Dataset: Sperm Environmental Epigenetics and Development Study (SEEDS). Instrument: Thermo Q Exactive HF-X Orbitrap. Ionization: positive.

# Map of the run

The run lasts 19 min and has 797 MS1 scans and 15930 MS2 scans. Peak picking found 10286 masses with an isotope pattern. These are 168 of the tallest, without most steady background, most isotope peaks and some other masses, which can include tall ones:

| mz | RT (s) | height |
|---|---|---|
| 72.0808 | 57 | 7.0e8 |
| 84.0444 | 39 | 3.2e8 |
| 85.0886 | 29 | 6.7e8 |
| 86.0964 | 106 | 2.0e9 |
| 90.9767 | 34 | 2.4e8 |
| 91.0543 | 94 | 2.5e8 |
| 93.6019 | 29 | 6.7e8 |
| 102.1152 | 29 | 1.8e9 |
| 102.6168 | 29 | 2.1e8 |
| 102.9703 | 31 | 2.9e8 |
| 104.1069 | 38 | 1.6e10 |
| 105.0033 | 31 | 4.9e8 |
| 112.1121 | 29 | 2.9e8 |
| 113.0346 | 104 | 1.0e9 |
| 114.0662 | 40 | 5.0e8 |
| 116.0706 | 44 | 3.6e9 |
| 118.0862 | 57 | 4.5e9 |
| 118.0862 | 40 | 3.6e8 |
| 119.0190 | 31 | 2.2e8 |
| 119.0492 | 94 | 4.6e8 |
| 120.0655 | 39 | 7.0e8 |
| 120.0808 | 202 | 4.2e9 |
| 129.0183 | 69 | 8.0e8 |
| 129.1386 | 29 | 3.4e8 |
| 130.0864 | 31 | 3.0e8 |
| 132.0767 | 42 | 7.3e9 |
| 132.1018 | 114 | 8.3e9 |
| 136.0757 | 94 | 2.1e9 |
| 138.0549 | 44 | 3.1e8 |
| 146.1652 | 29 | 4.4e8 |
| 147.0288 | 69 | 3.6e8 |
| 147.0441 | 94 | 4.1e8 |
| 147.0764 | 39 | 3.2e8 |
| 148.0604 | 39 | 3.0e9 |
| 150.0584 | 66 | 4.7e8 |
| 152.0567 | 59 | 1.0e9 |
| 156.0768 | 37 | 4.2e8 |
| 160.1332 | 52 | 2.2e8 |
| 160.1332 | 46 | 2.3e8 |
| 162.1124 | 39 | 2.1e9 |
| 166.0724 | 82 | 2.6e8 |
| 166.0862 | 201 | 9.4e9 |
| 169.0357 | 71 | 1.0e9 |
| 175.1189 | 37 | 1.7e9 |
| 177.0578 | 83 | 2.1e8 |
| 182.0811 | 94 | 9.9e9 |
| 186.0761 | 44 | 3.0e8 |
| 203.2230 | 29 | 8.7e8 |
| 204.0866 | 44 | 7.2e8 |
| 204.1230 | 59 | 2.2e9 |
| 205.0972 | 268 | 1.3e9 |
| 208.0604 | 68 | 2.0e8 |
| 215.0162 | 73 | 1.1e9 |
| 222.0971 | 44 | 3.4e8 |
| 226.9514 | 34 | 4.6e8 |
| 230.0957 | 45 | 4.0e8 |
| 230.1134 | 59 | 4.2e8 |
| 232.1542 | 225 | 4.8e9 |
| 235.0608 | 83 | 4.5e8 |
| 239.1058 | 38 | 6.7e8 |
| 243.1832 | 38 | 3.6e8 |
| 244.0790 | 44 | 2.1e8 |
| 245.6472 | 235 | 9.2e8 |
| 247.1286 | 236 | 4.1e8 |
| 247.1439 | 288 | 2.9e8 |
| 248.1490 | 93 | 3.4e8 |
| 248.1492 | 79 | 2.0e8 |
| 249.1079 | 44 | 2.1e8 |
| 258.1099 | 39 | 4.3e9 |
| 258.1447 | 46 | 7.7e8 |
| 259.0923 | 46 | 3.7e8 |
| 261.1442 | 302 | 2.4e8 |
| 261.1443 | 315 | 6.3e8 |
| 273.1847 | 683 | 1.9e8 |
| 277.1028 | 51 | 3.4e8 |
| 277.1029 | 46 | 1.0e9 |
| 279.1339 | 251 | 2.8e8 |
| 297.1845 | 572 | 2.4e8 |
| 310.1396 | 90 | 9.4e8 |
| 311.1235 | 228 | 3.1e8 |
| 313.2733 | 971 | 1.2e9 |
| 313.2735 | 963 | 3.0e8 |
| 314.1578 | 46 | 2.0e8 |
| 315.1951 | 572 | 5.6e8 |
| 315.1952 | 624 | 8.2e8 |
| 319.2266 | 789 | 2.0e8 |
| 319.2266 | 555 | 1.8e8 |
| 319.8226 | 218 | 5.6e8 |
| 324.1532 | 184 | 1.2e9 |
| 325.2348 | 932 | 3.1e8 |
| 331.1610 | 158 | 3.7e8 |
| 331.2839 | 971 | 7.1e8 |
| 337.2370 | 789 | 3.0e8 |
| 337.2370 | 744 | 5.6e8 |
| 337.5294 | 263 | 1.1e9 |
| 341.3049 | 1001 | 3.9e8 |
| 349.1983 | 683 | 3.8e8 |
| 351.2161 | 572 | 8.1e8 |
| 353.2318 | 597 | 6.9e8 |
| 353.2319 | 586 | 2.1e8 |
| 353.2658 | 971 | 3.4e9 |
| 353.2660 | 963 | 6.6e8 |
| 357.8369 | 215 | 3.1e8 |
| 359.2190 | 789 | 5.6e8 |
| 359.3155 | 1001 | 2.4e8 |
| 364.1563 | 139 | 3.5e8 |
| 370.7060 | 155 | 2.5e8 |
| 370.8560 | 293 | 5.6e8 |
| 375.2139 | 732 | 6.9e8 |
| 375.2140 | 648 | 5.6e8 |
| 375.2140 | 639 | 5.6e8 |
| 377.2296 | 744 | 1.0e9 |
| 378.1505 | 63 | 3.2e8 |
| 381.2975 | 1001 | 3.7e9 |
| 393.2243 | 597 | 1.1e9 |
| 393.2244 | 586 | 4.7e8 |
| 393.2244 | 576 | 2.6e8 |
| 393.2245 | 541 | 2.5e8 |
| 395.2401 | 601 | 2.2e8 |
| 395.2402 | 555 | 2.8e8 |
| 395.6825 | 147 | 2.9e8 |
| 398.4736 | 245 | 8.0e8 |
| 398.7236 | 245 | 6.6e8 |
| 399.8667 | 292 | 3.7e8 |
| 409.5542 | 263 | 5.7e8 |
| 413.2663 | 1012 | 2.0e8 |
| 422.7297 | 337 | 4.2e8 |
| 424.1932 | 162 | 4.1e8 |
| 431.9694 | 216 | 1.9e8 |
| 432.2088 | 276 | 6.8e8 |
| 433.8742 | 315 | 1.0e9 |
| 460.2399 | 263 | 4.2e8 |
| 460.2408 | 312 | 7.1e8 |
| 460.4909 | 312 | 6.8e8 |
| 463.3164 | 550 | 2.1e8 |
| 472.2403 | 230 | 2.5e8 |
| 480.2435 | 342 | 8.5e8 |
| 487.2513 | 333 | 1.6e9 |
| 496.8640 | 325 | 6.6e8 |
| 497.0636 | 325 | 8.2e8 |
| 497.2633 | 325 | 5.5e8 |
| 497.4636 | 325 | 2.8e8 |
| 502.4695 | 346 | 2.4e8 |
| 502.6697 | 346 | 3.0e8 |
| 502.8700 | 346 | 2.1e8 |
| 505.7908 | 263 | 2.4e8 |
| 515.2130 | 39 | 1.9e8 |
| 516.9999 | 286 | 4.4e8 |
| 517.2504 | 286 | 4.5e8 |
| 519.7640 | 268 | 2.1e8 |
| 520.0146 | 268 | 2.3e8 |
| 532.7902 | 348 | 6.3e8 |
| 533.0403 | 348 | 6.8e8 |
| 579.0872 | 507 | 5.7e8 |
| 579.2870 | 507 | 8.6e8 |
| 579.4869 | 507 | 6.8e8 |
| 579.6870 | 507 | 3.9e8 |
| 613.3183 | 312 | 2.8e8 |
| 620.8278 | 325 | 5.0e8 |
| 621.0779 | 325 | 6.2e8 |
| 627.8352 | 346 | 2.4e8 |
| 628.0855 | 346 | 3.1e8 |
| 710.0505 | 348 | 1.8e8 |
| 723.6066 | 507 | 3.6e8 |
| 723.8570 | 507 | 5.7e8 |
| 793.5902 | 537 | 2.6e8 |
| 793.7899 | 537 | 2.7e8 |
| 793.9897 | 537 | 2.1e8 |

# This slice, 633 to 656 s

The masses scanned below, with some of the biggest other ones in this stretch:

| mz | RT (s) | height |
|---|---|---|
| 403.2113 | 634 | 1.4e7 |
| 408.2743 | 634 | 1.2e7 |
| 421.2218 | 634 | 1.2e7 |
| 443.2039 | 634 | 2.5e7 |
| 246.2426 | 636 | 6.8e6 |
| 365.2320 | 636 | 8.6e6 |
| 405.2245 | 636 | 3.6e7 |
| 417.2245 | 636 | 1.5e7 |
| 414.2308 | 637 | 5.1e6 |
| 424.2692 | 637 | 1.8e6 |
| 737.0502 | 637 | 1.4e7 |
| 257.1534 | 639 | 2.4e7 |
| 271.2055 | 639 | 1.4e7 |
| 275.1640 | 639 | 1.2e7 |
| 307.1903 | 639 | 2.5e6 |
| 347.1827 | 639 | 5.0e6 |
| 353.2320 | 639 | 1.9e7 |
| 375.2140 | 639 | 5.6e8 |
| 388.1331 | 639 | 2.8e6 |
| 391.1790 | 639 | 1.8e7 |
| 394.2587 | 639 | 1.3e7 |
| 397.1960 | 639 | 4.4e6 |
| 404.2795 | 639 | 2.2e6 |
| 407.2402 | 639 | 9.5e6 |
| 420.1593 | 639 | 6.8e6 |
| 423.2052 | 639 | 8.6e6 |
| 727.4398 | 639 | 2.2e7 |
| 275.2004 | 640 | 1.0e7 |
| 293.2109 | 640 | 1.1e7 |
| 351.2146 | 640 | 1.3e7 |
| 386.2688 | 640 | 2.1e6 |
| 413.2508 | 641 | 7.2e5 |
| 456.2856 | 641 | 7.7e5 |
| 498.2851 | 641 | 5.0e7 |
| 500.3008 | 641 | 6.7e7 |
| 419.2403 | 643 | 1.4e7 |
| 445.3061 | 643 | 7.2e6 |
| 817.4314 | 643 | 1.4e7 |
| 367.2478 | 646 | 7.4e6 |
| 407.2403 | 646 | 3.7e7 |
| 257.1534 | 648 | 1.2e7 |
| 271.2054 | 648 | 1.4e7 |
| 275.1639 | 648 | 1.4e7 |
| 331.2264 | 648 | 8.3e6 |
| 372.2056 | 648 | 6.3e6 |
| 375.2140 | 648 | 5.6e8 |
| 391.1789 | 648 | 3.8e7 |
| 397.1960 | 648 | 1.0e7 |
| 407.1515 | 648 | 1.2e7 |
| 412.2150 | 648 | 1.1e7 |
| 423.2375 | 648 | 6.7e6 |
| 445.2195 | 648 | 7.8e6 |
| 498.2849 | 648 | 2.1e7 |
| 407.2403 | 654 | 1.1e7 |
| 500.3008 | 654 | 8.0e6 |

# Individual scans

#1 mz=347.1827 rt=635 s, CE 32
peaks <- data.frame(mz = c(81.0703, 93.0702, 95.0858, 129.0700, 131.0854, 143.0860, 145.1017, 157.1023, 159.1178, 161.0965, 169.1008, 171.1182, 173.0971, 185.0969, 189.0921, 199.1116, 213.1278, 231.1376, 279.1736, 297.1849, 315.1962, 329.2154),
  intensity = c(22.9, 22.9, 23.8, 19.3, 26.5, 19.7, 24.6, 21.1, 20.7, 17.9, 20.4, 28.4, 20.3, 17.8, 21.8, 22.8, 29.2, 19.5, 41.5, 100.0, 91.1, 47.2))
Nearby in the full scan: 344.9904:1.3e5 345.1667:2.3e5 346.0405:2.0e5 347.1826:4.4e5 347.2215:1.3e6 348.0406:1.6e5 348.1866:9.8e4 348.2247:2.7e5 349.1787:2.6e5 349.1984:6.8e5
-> Best ion formula, uncertain: C18H28NaO5+. This scan alone may not settle the call. The spectrum may be mixed.

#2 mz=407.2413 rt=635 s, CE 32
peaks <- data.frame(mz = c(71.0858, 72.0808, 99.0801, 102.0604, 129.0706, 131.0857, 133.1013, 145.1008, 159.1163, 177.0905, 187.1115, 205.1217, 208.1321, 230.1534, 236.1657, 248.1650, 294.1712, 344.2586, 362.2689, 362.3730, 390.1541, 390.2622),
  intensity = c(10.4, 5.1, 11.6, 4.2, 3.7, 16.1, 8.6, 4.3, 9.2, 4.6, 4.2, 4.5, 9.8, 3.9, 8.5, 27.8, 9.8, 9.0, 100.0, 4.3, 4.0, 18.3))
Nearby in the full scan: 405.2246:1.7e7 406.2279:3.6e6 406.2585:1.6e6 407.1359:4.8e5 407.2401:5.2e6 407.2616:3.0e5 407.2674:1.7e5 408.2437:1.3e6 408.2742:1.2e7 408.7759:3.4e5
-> Fragments with one fitting formula: 133.1013 C10H13+, 131.0857 C10H11+, 99.0801 C6H11O+, 72.0808 C4H10N+, 71.0858 C5H11+.

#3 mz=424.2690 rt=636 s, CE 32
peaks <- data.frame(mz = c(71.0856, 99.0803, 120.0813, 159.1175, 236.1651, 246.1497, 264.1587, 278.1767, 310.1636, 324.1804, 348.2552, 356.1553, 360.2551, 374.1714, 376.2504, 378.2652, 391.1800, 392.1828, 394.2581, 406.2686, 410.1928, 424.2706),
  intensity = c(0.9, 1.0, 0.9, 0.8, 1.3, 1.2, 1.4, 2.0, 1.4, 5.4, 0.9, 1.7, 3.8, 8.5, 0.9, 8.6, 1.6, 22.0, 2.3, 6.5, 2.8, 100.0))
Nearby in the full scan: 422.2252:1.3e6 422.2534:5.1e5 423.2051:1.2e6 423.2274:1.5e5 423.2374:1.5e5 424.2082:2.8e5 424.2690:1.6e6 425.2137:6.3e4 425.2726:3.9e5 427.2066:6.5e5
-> Ion formula C23H38NO6+; adduct and structure open. This scan alone may not settle the call.

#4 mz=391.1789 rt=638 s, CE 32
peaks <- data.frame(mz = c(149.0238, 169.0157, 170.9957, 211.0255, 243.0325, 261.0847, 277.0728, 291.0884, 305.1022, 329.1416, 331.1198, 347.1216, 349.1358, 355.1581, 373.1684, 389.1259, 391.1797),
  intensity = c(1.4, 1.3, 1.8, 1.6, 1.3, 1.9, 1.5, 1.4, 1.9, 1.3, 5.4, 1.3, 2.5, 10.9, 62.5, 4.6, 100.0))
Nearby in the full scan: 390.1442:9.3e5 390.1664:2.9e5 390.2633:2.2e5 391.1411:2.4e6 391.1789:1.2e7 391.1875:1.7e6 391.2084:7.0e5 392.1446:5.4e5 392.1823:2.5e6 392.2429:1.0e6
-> Likely metal adduct ion.

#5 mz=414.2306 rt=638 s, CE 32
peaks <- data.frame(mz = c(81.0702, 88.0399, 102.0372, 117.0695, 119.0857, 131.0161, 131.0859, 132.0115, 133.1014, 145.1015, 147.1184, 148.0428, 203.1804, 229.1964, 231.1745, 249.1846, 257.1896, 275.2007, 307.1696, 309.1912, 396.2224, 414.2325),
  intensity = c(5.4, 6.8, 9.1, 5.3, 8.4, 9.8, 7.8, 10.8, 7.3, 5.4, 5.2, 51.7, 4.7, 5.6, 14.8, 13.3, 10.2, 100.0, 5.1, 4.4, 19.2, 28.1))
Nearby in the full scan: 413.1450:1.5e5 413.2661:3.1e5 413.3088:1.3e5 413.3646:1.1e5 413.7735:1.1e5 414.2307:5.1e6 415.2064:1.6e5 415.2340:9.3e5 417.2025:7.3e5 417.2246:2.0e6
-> C21H36NO5S+; most likely C21H35NO5S as [M+H]+. No structure assigned.
Peaks:
  m/z 414.2325 C21H36NO5S+ precursor
  m/z 275.2007 C18H27O2+
  m/z 257.1896 C18H25O+
  m/z 249.1846 C16H25O2+
  m/z 231.1745 C16H23O+
  m/z 203.1804 C15H23+
  m/z 148.0428 C5H10NO2S+
  m/z 145.1015 C11H13+
  m/z 133.1014 C10H13+
  m/z 132.0115 C4H6NO2S+
  m/z 131.0859 C10H11+
  m/z 131.0161 C5H7O2S+
  m/z 119.0857 C9H11+
  m/z 117.0695 C9H9+
  m/z 102.0372 C4H8NS+
  m/z 88.0399 C3H6NO2+
  m/z 81.0702 C6H9+

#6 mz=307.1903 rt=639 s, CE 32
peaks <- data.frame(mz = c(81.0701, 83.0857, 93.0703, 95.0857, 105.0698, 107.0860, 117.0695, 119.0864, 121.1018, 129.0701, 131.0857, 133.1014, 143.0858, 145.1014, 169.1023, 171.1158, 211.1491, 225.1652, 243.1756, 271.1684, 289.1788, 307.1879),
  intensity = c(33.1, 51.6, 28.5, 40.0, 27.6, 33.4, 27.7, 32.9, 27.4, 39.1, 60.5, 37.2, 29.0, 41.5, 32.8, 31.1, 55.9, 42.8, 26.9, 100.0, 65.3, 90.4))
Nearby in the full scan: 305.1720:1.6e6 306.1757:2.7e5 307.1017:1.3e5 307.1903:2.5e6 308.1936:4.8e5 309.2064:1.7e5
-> Mass differences fit H2O to 289.1788, 2 H2O to 271.1684, CH2O2 + H2O to 243.1756. Fragments with one fitting formula: 145.1014 C11H13+, 143.0858 C11H11+, 133.1014 C10H13+, 131.0857 C10H11+, 129.0701 C10H9+, 121.1018 C9H13+, 117.0695 C9H9+, 107.0860 C8H11+, 105.0698 C8H9+, 95.0857 C7H11+, 93.0703 C7H9+, 83.0857 C6H11+, 81.0701 C6H9+.

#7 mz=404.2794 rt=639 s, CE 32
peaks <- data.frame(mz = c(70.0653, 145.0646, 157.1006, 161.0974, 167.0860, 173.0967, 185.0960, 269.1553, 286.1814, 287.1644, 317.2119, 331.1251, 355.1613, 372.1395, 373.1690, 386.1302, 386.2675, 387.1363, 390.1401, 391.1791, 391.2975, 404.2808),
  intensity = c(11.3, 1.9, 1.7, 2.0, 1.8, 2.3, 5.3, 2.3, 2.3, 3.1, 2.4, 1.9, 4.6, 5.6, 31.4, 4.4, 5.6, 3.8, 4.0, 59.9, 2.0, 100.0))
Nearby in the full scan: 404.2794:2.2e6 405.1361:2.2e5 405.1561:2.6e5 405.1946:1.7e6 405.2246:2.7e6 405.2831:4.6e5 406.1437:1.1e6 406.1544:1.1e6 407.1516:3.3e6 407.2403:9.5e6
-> Best ion formula, uncertain: C24H38NO4+. Another ion of the same compound would help confirm this.

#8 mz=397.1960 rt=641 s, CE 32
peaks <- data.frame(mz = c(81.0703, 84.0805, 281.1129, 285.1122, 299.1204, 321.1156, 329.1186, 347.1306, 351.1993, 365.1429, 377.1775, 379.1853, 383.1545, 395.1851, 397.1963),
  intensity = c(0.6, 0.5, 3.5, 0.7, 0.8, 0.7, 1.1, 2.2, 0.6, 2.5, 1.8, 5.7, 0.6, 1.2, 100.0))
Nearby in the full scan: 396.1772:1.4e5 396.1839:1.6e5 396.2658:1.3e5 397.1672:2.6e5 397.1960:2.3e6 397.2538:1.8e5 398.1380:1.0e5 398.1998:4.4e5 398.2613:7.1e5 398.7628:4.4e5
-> Mass differences fit H2O to 379.1853. Fragments with one fitting formula: 84.0805 C5H10N+, 81.0703 C6H9+.

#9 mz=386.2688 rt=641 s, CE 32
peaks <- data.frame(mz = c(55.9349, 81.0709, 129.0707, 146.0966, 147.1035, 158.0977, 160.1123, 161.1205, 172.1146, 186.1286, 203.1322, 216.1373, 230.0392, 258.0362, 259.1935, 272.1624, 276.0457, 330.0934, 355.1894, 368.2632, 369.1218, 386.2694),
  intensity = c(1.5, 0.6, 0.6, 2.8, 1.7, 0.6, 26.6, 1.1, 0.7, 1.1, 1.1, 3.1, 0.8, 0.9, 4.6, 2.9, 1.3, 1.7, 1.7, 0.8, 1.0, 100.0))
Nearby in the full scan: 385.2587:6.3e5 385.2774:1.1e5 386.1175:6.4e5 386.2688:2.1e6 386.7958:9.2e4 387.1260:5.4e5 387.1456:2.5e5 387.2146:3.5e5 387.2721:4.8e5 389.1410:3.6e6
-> Best ion formula, uncertain: C24H36NO3+.
Peaks:
  m/z 386.2694 C24H36NO3+ precursor
  m/z 259.1935 C17H25NO+•
  m/z 186.1286 C13H16N+
  m/z 160.1123 C11H14N+
  m/z 146.0966 C10H12N+
Candidates for C24H35NO3 [M+H]+, with the chance of each:
  CC(C)C(=O)Nc1cc2c(cc1C(C)C)CCC1C(C)(C(=O)O)CCCC21C 0.05
  CCCC(=O)Nc1cc2c(cc1C(C)C)CCC1C(C)(C(=O)O)CCCC21C 0.04
  CCCCCC(C)c1ccc(N2CCC(=O)C2CC=CCCCC(=O)O)cc1 0.03
  other 0.88

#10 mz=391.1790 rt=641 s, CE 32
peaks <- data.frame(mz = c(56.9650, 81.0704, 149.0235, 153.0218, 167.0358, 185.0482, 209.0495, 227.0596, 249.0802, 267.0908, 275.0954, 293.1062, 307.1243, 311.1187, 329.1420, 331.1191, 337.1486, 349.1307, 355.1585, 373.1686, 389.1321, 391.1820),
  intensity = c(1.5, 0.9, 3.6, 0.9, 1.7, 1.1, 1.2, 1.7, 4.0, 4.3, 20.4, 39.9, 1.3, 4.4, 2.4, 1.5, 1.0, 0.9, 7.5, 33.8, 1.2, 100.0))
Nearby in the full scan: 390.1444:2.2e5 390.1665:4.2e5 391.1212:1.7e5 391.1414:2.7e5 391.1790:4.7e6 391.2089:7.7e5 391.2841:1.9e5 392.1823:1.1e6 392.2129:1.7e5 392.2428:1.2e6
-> Mass differences fit H2O to 373.1686, 2 H2O to 355.1585. Ranked ion formulas (unconfirmed): C19H24FN4O4+, score 0.26.

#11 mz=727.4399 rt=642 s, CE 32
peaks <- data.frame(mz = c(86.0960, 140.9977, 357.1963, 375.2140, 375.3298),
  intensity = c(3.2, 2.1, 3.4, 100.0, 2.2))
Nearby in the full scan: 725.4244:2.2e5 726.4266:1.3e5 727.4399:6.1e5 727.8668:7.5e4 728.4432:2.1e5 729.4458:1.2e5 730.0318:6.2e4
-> Best ion formula, uncertain: C40H64NaO10+.
Peaks:
  m/z 375.2140 C20H32NaO5+

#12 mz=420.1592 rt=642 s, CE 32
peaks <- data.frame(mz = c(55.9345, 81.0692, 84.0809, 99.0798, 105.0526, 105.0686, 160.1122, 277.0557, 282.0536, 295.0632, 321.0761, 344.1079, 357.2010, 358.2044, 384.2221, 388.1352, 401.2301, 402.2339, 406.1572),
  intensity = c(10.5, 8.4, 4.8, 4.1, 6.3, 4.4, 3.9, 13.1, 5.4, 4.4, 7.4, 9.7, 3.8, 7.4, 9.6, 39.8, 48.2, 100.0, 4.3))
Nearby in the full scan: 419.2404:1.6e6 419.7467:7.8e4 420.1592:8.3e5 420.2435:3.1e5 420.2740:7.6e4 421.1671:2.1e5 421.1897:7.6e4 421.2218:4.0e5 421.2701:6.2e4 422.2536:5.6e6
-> Likely iron adduct ion: FeC18H35NO4Cl+. This scan alone may not settle the call.

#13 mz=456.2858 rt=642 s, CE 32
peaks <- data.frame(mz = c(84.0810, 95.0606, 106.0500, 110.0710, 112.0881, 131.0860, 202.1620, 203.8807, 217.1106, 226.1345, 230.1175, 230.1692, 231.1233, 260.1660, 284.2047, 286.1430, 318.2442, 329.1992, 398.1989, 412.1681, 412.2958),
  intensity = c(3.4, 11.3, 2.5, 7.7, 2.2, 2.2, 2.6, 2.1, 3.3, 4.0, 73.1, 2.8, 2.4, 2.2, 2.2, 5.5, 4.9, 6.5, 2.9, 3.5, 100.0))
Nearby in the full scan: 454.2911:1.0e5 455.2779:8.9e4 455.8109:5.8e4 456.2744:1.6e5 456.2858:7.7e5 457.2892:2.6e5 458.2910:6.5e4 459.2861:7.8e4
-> Mass differences fit CO2 to 412.2958. Ranked ion formulas (unconfirmed): C26H38N3O4+, score 0.73. If right, neutral C26H37N3O4, [M+H]+. If C26H38N3O4+: assigned ions: 412.2958 C25H38N3O2+, 318.2442 C20H32NO2+, 286.1430 C17H20NO3+, 230.1175 C14H16NO2+, 110.0710 C5H8N3+, 95.0606 C5H7N2+.

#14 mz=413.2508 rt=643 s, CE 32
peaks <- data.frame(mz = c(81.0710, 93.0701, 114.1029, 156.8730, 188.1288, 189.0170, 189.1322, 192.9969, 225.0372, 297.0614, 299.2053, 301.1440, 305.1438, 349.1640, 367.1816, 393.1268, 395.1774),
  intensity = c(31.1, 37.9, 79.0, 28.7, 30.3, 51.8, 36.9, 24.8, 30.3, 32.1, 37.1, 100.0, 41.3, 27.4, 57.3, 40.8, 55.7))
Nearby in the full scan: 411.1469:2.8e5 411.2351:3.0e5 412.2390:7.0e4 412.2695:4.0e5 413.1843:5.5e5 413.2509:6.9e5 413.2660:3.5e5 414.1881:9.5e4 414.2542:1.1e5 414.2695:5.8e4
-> Fragments with one fitting formula: 114.1029 C5H12N3+, 93.0701 C7H9+. The spectrum may be mixed.

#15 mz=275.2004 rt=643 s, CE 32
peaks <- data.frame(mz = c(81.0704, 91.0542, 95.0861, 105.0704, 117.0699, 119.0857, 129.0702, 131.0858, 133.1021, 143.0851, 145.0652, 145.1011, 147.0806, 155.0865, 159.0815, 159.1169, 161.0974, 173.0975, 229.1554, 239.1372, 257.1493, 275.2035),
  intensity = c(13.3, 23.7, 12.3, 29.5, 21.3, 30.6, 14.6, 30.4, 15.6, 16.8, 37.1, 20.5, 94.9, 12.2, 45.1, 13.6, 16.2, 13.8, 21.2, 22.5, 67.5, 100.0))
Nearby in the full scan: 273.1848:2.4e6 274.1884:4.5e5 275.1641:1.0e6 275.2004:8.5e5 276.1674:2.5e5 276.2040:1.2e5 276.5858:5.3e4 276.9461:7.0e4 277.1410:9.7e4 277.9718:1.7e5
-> Fragments with one fitting formula: 159.1169 C12H15+, 145.1011 C11H13+, 143.0851 C11H11+, 131.0858 C10H11+, 129.0702 C10H9+, 119.0857 C9H11+, 117.0699 C9H9+, 105.0704 C8H9+, 95.0861 C7H11+, 91.0542 C7H7+, 81.0704 C6H9+. Possible markers: 91.0542 (benzyl or tropylium). The spectrum may be mixed.

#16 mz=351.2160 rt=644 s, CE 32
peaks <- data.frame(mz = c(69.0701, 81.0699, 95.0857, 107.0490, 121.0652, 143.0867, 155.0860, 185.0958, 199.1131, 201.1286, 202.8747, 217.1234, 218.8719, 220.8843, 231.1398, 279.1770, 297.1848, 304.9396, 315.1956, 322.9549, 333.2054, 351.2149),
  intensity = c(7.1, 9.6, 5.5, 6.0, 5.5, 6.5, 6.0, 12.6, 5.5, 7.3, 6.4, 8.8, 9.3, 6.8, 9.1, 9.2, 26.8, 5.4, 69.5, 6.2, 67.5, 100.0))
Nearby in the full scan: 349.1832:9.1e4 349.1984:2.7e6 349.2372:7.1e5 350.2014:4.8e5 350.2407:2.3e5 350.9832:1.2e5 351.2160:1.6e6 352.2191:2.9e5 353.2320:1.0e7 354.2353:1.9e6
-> C20H31O5+; most likely C20H30O5 as [M+H]+. No structure assigned.
Peaks:
  m/z 351.2149 C20H31O5+ precursor
  m/z 333.2054 C20H29O4+ (H2O lost)
  m/z 315.1956 C20H27O3+ (2 H2O lost)
  m/z 297.1848 C20H25O2+ (3 H2O lost)
  m/z 217.1234 C14H17O2+
  m/z 185.0958 C13H13O+
  m/z 155.0860 C12H11+
  m/z 121.0652 C8H9O+
  m/z 107.0490 C7H7O+
  m/z 95.0857 C7H11+
  m/z 81.0699 C6H9+
  m/z 69.0701 C5H9+
Candidates for C20H30O5 [M+H]+, with the chance of each:
  19-hydroxy-PGB2, CC(O)CCCC(O)C=CC1=C(CC=CCCCC(=O)O)C(=O)CC1 0.12
  other 0.88

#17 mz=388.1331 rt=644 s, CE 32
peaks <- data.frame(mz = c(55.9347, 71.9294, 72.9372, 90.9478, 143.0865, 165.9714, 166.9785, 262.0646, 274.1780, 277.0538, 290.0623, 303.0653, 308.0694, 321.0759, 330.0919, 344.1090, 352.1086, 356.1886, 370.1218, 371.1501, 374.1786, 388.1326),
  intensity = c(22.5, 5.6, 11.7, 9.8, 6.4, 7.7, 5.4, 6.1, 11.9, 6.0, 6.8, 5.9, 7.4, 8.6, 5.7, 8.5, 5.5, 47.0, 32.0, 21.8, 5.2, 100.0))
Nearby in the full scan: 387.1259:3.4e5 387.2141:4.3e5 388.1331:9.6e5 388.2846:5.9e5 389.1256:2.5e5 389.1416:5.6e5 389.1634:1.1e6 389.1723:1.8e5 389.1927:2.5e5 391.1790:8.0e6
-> Mass differences fit H2O to 370.1218.

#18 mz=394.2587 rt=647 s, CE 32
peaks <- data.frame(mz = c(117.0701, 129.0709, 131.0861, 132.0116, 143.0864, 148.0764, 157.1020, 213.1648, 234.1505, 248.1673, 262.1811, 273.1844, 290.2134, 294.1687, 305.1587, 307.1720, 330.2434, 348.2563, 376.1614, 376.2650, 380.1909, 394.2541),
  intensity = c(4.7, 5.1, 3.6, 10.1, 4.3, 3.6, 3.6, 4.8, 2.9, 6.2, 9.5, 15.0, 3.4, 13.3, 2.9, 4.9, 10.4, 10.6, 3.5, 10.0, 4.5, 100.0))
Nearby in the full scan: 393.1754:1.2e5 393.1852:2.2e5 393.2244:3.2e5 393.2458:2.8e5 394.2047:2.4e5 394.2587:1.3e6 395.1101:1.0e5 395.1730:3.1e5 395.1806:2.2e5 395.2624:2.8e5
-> Mass differences fit CH2O2 + H2O to 330.2434. Fragments with one fitting formula: 131.0861 C10H11+, 117.0701 C9H9+.

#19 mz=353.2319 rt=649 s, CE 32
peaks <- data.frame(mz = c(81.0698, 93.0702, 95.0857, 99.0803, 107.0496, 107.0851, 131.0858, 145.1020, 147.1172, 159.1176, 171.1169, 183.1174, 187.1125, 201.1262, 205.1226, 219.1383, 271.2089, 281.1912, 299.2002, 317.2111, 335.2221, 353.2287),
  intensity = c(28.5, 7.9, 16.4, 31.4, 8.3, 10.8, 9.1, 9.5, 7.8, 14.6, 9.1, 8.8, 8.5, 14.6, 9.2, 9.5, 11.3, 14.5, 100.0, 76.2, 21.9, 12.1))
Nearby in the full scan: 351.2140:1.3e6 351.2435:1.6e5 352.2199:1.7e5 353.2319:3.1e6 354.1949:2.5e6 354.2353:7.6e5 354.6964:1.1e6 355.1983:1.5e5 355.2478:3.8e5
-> Ion formula C20H33O5+; adduct and structure open.
Peaks:
  m/z 353.2287 C20H33O5+ precursor
  m/z 335.2221 C20H31O4+ (H2O lost)
  m/z 317.2111 C20H29O3+ (2 H2O lost)
  m/z 299.2002 C20H27O2+ (3 H2O lost)
  m/z 281.1912 C20H25O+
  m/z 219.1383 C14H19O2+
  m/z 205.1226 C13H17O2+
  m/z 187.1125 C13H15O+
  m/z 183.1174 C14H15+
  m/z 171.1169 C13H15+
  m/z 159.1176 C12H15+
  m/z 147.1172 C11H15+
  m/z 145.1020 C11H13+
  m/z 131.0858 C10H11+
  m/z 107.0851 C8H11+
  m/z 107.0496 C7H7O+
  m/z 99.0803 C6H11O+
  m/z 95.0857 C7H11+
  m/z 93.0702 C7H9+
  m/z 81.0698 C6H9+

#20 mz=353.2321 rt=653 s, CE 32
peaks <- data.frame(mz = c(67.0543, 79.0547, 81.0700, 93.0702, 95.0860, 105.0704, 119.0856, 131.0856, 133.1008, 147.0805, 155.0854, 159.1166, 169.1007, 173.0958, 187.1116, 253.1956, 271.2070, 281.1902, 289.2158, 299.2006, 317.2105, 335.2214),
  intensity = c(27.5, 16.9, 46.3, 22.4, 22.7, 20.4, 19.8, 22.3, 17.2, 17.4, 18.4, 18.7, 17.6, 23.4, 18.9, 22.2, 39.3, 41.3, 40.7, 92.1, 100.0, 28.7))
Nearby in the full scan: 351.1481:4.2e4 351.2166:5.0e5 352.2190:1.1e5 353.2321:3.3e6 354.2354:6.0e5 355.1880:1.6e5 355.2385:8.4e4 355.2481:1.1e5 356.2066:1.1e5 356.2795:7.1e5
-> Ion formula C20H33O5+; adduct and structure open.
Peaks:
  m/z 335.2214 C20H31O4+ (H2O lost)
  m/z 317.2105 C20H29O3+ (2 H2O lost)
  m/z 299.2006 C20H27O2+ (3 H2O lost)
  m/z 289.2158 C19H29O2+ (CH2O2 + H2O lost)
  m/z 281.1902 C20H25O+
  m/z 253.1956 C19H25+
  m/z 187.1116 C13H15O+
  m/z 173.0958 C12H13O+
  m/z 169.1007 C13H13+
  m/z 159.1166 C12H15+
  m/z 155.0854 C12H11+
  m/z 147.0805 C10H11O+
  m/z 133.1008 C10H13+
  m/z 131.0856 C10H11+
  m/z 119.0856 C9H11+
  m/z 105.0704 C8H9+
  m/z 95.0860 C7H11+
  m/z 93.0702 C7H9+
  m/z 81.0700 C6H9+
  m/z 79.0547 C6H7+
  m/z 67.0543 C5H7+

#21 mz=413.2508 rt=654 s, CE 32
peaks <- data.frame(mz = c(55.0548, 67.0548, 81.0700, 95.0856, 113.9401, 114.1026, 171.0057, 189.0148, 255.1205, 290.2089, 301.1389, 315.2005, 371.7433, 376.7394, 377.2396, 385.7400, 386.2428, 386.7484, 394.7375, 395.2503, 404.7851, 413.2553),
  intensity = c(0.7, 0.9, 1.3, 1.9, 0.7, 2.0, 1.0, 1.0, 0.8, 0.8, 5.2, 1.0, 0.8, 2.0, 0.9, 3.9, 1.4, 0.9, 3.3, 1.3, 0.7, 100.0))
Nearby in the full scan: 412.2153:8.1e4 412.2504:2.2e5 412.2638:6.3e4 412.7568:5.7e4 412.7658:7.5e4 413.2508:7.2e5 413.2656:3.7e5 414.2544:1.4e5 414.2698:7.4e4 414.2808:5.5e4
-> Fragments with one fitting formula: 114.1026 C5H12N3+, 95.0856 C7H11+, 81.0700 C6H9+, 67.0548 C5H7+, 55.0548 C4H7+.

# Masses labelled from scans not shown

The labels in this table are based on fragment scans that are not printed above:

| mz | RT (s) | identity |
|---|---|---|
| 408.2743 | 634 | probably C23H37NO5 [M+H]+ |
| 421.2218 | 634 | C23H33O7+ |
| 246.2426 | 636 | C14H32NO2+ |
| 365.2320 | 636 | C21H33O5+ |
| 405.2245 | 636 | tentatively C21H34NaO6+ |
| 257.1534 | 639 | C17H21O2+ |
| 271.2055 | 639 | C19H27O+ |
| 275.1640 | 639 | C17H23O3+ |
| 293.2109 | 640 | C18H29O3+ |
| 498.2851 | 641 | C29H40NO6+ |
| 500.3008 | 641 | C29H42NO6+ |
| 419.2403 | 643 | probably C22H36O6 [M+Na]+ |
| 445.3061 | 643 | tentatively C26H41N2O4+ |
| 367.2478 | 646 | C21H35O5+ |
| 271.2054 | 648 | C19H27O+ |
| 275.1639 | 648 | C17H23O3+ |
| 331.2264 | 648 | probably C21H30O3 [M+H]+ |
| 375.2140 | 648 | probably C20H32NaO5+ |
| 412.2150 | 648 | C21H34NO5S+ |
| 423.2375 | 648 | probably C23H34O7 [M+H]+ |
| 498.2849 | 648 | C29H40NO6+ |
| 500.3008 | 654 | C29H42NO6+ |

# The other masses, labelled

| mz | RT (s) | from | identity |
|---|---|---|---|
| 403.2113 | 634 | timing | probably [M+H-H2O]+ of the molecule that gives 421.2218 (C23H32O7) |
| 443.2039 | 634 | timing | probably [M+Na]+ of the molecule that gives 421.2218 (C23H32O7) |
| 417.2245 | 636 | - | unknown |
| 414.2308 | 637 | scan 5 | probably C21H35NO5S [M+H]+ |
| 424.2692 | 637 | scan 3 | probably C23H38NO6+ |
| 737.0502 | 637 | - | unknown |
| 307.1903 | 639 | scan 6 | unknown |
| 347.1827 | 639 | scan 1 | tentatively C18H28NaO5+ (the spectrum may be mixed) |
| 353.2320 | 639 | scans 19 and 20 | C20H33O5+, which with 375.2140 and 727.4398 fits [M+H]+ of C20H32O5 |
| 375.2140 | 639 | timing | probably [M+Na]+ of the molecule that gives 353.2320 (C20H32O5) |
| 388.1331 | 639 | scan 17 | unknown |
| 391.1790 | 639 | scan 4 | probably a metal adduct ion |
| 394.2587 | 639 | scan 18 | unknown |
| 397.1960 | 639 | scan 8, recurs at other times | unknown (perhaps background, or a peak's tail) |
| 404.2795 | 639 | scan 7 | tentatively C24H38NO4+ |
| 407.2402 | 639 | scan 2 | unknown |
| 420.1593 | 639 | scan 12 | probably an iron adduct ion |
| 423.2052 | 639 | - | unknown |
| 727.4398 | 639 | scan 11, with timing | probably [2M+Na]+ of the molecule that gives 353.2320 (C20H32O5) |
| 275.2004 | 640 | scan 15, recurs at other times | unknown (perhaps background, or a peak's tail) |
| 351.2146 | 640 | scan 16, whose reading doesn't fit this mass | unknown |
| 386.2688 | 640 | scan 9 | tentatively C24H36NO3+ |
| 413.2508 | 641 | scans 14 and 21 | unknown |
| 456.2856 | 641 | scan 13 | unknown |
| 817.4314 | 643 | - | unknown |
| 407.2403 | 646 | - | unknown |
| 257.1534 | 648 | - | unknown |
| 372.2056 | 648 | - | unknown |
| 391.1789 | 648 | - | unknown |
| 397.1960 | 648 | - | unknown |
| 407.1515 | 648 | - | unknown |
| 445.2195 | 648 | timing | probably [M+Na]+ of the molecule that gives 423.2375 (C23H34O7) |
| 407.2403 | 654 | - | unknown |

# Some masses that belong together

- At 634 s, 3 masses probably come from one molecule, C23H32O7: 421.2218 [M+H]+, 443.2039 [M+Na]+ and 403.2113 [M+H-H2O]+.
- At 639 s, 3 masses probably come from one molecule, C20H32O5: 353.2320 [M+H]+, 375.2140 [M+Na]+ and 727.4398 [2M+Na]+.
- At 648 s, 2 masses probably come from one molecule, C23H34O7: 423.2375 [M+H]+ and 445.2195 [M+Na]+.